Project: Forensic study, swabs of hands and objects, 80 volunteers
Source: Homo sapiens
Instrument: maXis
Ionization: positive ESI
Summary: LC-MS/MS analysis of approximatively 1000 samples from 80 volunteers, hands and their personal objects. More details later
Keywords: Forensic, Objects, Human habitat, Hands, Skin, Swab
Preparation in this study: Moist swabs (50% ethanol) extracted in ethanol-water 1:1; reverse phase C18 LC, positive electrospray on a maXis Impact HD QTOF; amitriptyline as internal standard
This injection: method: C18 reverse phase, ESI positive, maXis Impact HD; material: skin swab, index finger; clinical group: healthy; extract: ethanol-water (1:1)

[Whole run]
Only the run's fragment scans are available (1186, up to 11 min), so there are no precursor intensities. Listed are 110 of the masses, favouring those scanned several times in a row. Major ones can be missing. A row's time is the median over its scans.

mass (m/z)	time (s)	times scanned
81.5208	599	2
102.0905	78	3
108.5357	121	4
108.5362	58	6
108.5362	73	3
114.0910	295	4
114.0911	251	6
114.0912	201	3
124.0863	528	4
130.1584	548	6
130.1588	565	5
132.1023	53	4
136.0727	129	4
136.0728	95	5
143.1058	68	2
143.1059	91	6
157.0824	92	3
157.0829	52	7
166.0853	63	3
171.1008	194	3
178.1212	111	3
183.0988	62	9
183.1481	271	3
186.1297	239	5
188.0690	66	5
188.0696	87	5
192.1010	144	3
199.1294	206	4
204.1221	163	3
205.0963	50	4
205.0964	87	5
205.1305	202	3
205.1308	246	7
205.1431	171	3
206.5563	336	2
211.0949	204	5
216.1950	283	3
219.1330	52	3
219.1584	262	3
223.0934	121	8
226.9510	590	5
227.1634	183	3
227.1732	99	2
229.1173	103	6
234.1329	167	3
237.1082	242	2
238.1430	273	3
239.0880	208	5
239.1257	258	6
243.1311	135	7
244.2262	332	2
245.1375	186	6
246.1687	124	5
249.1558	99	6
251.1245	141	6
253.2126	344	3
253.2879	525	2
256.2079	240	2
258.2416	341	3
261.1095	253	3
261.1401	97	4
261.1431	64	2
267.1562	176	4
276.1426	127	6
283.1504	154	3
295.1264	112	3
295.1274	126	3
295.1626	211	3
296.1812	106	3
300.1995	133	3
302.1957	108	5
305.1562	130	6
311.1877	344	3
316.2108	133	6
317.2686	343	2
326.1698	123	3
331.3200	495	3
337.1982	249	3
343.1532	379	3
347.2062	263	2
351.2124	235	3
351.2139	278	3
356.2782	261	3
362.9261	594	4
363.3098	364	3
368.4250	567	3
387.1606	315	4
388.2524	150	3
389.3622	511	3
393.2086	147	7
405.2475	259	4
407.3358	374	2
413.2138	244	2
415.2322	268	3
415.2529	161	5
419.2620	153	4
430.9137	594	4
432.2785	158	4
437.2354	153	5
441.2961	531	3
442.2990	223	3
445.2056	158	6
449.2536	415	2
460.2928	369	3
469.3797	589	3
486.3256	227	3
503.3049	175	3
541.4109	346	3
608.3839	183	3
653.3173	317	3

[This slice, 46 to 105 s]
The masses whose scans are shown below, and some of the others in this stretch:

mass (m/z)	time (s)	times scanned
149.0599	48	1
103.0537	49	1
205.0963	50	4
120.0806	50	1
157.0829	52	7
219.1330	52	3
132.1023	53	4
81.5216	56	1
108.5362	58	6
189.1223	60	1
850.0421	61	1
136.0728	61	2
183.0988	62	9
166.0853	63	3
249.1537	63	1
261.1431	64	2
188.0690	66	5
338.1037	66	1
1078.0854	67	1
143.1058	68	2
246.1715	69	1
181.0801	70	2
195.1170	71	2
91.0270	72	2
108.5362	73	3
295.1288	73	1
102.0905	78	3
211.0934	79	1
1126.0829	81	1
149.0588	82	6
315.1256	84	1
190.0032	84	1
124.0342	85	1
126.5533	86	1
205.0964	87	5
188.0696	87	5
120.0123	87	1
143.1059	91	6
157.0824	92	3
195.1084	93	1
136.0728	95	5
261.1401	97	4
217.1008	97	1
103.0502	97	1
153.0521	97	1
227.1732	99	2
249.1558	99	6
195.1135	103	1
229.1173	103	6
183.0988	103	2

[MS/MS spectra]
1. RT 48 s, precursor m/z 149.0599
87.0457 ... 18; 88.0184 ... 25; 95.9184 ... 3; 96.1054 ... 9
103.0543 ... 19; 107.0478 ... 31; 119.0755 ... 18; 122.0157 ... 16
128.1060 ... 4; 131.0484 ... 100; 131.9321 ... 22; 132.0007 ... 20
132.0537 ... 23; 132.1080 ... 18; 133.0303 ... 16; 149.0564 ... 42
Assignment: C9H9O2+; most likely C9H8O2 as [M+H]+. No structure assigned.

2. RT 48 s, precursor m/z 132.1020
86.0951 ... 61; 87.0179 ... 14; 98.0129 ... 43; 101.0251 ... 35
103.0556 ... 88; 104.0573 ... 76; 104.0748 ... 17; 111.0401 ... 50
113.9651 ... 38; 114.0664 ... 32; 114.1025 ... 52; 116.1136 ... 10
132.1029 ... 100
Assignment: C6H14NO2+; most likely C6H13NO2 as [M+H]+. No structure assigned. Much of the strong signal is not assigned to this ion.

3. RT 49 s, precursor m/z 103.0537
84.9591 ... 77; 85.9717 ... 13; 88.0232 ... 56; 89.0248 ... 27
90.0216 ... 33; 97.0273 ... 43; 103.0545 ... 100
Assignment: Best ion formula, uncertain: C8H7+. Another ion of the same compound would help confirm this. Much of the strong signal is not assigned to this ion.

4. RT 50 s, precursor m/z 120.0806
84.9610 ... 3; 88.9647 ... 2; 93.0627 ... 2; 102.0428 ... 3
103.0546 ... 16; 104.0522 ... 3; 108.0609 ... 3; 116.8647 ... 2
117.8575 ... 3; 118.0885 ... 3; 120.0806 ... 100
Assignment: Best ion formula, uncertain: C8H10N+.

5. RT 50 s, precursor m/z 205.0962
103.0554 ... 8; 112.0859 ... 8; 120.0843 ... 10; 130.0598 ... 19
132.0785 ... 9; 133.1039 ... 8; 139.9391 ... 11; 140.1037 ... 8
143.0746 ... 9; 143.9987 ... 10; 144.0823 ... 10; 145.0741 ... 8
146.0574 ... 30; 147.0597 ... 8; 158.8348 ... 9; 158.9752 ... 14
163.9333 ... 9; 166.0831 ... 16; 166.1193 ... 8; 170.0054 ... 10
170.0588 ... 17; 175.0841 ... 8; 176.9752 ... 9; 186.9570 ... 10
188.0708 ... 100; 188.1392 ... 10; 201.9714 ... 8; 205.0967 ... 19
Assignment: C11H13N2O2+; most likely C11H12N2O2 as [M+H]+. No structure assigned.
Ranked candidates for C11H12N2O2 [M+H]+: Tryptophan, NC(Cc1c[nH]c2ccccc12)C(=O)O: 0.24; 2-(1H-indol-3-ylmethylamino)acetic acid, O=C(O)CNCc1c[nH]c2ccccc12: 0.13; other: 0.63
Annotated peaks: 170.0588 C11H8NO+ (loss of H2O + NH3); 188.0708 C11H10NO2+ (loss of NH3); 205.0967 C11H13N2O2+ (precursor)

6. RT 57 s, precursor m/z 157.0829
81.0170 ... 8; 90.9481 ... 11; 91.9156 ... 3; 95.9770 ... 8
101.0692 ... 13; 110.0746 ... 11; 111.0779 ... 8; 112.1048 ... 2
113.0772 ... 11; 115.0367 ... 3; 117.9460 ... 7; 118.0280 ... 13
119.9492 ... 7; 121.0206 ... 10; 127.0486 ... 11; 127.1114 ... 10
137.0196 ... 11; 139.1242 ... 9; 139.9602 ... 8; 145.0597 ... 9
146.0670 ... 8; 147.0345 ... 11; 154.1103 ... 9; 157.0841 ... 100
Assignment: Precursor loses C3H6 to 115.0367, CH2O2 to 111.0779.

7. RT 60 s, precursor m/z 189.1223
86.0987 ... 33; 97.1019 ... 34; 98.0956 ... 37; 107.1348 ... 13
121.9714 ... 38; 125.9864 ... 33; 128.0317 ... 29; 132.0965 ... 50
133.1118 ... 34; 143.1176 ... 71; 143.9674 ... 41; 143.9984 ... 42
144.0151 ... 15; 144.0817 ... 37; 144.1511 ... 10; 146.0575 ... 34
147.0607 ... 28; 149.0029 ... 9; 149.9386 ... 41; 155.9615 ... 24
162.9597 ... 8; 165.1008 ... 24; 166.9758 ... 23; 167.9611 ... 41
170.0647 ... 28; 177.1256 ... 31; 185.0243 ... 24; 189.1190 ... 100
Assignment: Precursor loses CH2O2 to 143.1176. By mass alone: 98.0956 C6H12N+.

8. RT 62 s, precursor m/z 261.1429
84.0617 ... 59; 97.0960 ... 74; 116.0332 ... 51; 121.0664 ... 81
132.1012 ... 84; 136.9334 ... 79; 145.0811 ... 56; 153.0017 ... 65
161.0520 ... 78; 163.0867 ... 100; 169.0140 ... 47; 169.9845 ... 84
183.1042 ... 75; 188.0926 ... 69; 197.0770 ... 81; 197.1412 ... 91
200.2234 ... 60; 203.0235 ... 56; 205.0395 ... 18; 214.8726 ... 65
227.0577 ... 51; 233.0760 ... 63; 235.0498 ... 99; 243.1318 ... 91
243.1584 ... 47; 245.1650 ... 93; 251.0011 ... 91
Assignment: Precursor loses H2O to 243.1318, C5H7NO3 to 132.1012. By mass alone: 116.0332 C4H6NO3+.

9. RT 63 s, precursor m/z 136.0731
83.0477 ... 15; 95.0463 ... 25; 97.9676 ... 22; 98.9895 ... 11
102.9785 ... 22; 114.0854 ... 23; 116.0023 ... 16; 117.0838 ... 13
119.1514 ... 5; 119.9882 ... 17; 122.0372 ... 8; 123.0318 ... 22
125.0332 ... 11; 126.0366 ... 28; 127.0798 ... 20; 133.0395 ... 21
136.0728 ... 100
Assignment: Best ion formula, uncertain: C6H11NNaO+. Another ion of the same compound would help confirm this. Much of the strong signal is not assigned to this ion.

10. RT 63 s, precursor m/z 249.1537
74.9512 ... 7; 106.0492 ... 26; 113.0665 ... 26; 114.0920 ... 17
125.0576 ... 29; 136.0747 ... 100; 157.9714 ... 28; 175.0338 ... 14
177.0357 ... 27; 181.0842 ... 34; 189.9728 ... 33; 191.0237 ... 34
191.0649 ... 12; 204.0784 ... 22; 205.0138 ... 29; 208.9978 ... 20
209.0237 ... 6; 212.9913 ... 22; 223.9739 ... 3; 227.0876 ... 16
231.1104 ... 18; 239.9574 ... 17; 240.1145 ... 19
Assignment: By mass alone: 106.0492 C3H8NO3+.

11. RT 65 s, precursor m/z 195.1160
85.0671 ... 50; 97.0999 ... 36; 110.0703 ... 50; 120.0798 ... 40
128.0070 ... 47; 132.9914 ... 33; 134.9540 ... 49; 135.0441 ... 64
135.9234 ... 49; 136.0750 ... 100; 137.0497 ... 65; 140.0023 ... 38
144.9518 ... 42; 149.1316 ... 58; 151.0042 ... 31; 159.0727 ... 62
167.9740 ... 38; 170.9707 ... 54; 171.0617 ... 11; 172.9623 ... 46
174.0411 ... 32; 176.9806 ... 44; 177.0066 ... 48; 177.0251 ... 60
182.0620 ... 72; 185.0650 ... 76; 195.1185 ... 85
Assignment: No confident match or formula.

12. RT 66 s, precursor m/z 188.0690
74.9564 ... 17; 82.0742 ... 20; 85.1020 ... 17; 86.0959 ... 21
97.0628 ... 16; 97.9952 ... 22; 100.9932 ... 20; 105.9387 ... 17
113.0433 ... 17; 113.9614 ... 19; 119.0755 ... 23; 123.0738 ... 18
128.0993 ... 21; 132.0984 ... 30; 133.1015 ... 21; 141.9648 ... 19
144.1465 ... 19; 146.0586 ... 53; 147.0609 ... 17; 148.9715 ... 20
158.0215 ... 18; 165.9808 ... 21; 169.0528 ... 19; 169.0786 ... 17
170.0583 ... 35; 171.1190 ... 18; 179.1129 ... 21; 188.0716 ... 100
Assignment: Precursor loses H2O to 170.0583, C2H2O to 146.0586.

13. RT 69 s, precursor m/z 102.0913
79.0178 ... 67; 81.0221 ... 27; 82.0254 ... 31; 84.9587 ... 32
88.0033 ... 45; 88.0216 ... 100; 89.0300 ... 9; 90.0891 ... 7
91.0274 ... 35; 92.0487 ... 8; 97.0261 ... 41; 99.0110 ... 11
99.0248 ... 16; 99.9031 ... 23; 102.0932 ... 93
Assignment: No annotation.

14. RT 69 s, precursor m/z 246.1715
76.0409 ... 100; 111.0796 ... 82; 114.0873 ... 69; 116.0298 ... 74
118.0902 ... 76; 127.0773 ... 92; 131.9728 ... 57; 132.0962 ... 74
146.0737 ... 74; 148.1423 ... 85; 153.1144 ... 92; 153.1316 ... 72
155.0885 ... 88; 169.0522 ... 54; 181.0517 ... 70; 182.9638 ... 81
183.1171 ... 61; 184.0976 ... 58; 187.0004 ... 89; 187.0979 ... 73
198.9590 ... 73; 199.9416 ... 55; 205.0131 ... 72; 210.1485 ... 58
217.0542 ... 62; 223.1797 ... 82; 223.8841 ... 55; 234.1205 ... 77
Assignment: Precursor loses C3H9N to 187.0979.

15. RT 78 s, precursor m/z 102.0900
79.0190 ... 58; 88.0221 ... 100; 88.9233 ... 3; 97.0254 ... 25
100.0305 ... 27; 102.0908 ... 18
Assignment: Best ion formula, uncertain: C5H12NO+. Much of the strong signal is not assigned to this ion.

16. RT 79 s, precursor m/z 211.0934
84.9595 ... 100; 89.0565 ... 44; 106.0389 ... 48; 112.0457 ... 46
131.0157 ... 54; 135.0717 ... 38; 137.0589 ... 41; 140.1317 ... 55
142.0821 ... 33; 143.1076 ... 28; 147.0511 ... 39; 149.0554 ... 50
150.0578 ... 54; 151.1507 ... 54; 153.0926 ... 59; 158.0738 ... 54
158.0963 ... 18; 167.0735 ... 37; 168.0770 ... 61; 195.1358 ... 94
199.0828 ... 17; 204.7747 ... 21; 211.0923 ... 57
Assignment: Best ion formula, uncertain: C9H16NaO4+. Another ion of the same compound would help confirm this. Much of the strong signal is not assigned to this ion.

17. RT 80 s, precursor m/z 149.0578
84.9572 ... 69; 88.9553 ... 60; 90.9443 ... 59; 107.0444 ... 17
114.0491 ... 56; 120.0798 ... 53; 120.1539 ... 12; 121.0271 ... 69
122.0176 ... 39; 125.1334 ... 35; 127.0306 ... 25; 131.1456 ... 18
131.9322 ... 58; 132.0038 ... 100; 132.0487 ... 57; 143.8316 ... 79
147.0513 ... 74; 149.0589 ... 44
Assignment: Precursor loses C2H4 to 121.0271.

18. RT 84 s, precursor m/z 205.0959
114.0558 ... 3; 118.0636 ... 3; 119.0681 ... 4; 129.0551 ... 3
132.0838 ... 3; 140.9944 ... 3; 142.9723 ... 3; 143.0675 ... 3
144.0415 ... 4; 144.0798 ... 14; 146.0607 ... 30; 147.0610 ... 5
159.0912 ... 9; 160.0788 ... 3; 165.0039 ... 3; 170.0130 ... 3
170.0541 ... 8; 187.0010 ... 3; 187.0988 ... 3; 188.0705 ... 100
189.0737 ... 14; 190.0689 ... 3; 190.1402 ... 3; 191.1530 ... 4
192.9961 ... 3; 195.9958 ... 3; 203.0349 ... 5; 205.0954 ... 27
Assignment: Likely Tryptophan, NC(Cc1c[nH]c2ccccc12)C(=O)O (C11H12N2O2, [M+H]+). Class: Indoles and derivatives. A better scan would help confirm this.
Ranked candidates for C11H12N2O2 [M+H]+: Tryptophan, NC(Cc1c[nH]c2ccccc12)C(=O)O: 0.87; other: 0.13
Annotated peaks: 144.0798 C10H10N+ (loss of CH3NO2); 146.0607 C9H8NO+ (loss of C2H5NO); 159.0912 C10H11N2+ tryptophan immonium; 188.0705 C11H10NO2+ (loss of NH3); 205.0954 C11H13N2O2+ (precursor)

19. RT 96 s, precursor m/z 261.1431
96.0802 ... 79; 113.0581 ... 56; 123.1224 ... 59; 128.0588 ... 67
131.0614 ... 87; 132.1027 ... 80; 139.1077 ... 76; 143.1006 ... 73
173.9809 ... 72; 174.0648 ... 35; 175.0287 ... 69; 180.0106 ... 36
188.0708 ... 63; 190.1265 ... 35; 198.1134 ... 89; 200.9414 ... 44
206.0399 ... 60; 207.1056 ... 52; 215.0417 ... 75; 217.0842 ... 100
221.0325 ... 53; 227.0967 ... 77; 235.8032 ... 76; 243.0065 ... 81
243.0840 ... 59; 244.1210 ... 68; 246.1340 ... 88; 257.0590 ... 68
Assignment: By mass alone: 96.0802 C6H10N+.

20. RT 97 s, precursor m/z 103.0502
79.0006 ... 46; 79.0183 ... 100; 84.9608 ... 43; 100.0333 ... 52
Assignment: Best ion formula, uncertain: C3H7N2O2+. Much of the strong signal is not assigned to this ion.

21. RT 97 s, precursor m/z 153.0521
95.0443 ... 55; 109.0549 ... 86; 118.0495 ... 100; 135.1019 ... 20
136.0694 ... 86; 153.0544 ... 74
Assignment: No confident match or formula.

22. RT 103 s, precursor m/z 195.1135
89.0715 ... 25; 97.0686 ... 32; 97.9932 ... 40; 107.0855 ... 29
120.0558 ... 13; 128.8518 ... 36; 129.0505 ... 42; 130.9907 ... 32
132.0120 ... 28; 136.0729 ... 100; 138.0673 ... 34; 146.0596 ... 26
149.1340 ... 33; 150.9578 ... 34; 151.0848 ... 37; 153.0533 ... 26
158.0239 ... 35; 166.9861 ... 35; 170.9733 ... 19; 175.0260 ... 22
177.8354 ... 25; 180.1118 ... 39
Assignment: By mass alone: 107.0855 C8H11+, 89.0715 C3H9N2O+.

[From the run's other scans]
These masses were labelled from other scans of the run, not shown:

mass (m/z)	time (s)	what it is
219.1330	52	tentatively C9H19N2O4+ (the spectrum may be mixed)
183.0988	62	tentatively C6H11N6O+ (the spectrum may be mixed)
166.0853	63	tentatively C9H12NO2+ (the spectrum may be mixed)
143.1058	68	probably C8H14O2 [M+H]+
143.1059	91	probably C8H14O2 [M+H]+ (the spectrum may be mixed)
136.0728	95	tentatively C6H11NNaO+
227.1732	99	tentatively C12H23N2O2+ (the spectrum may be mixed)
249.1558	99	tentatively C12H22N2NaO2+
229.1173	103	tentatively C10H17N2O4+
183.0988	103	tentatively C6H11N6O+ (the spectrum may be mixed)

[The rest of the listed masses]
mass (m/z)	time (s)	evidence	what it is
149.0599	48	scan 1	probably C9H8O2 [M+H]+
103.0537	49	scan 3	tentatively C8H7+ (the spectrum may be mixed)
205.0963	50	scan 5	probably C11H12N2O2 [M+H]+
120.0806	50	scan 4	tentatively C8H10N+
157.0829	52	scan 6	unassigned
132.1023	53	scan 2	probably C6H13NO2 [M+H]+ (the spectrum may be mixed)
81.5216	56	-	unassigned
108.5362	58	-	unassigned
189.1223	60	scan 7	unassigned
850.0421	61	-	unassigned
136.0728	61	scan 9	tentatively C6H11NNaO+ (the spectrum may be mixed)
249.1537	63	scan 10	unassigned
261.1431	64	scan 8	unassigned
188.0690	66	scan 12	unassigned
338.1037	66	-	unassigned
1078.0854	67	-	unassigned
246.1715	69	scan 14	unassigned
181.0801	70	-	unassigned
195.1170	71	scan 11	unassigned
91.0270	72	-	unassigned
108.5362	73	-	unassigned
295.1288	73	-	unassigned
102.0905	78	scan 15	tentatively C5H12NO+ (the spectrum may be mixed)
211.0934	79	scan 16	tentatively C9H16NaO4+ (the spectrum may be mixed)
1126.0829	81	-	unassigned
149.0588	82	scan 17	unassigned
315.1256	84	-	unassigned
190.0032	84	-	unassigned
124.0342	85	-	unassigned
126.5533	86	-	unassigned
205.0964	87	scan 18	likely Tryptophan, C11H12N2O2 [M+H]+
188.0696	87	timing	probably [M+H-NH3]+ of the molecule that gives 205.0964 (likely Tryptophan)
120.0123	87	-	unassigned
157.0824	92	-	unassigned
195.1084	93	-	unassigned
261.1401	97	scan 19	unassigned
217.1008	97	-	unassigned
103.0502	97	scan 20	tentatively C3H7N2O2+ (the spectrum may be mixed)
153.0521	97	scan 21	unassigned
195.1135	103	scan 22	unassigned

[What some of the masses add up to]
- At 87 s, 2 masses probably come from one molecule, likely Tryptophan (C11H12N2O2): 205.0964 [M+H]+ and 188.0696 [M+H-NH3]+.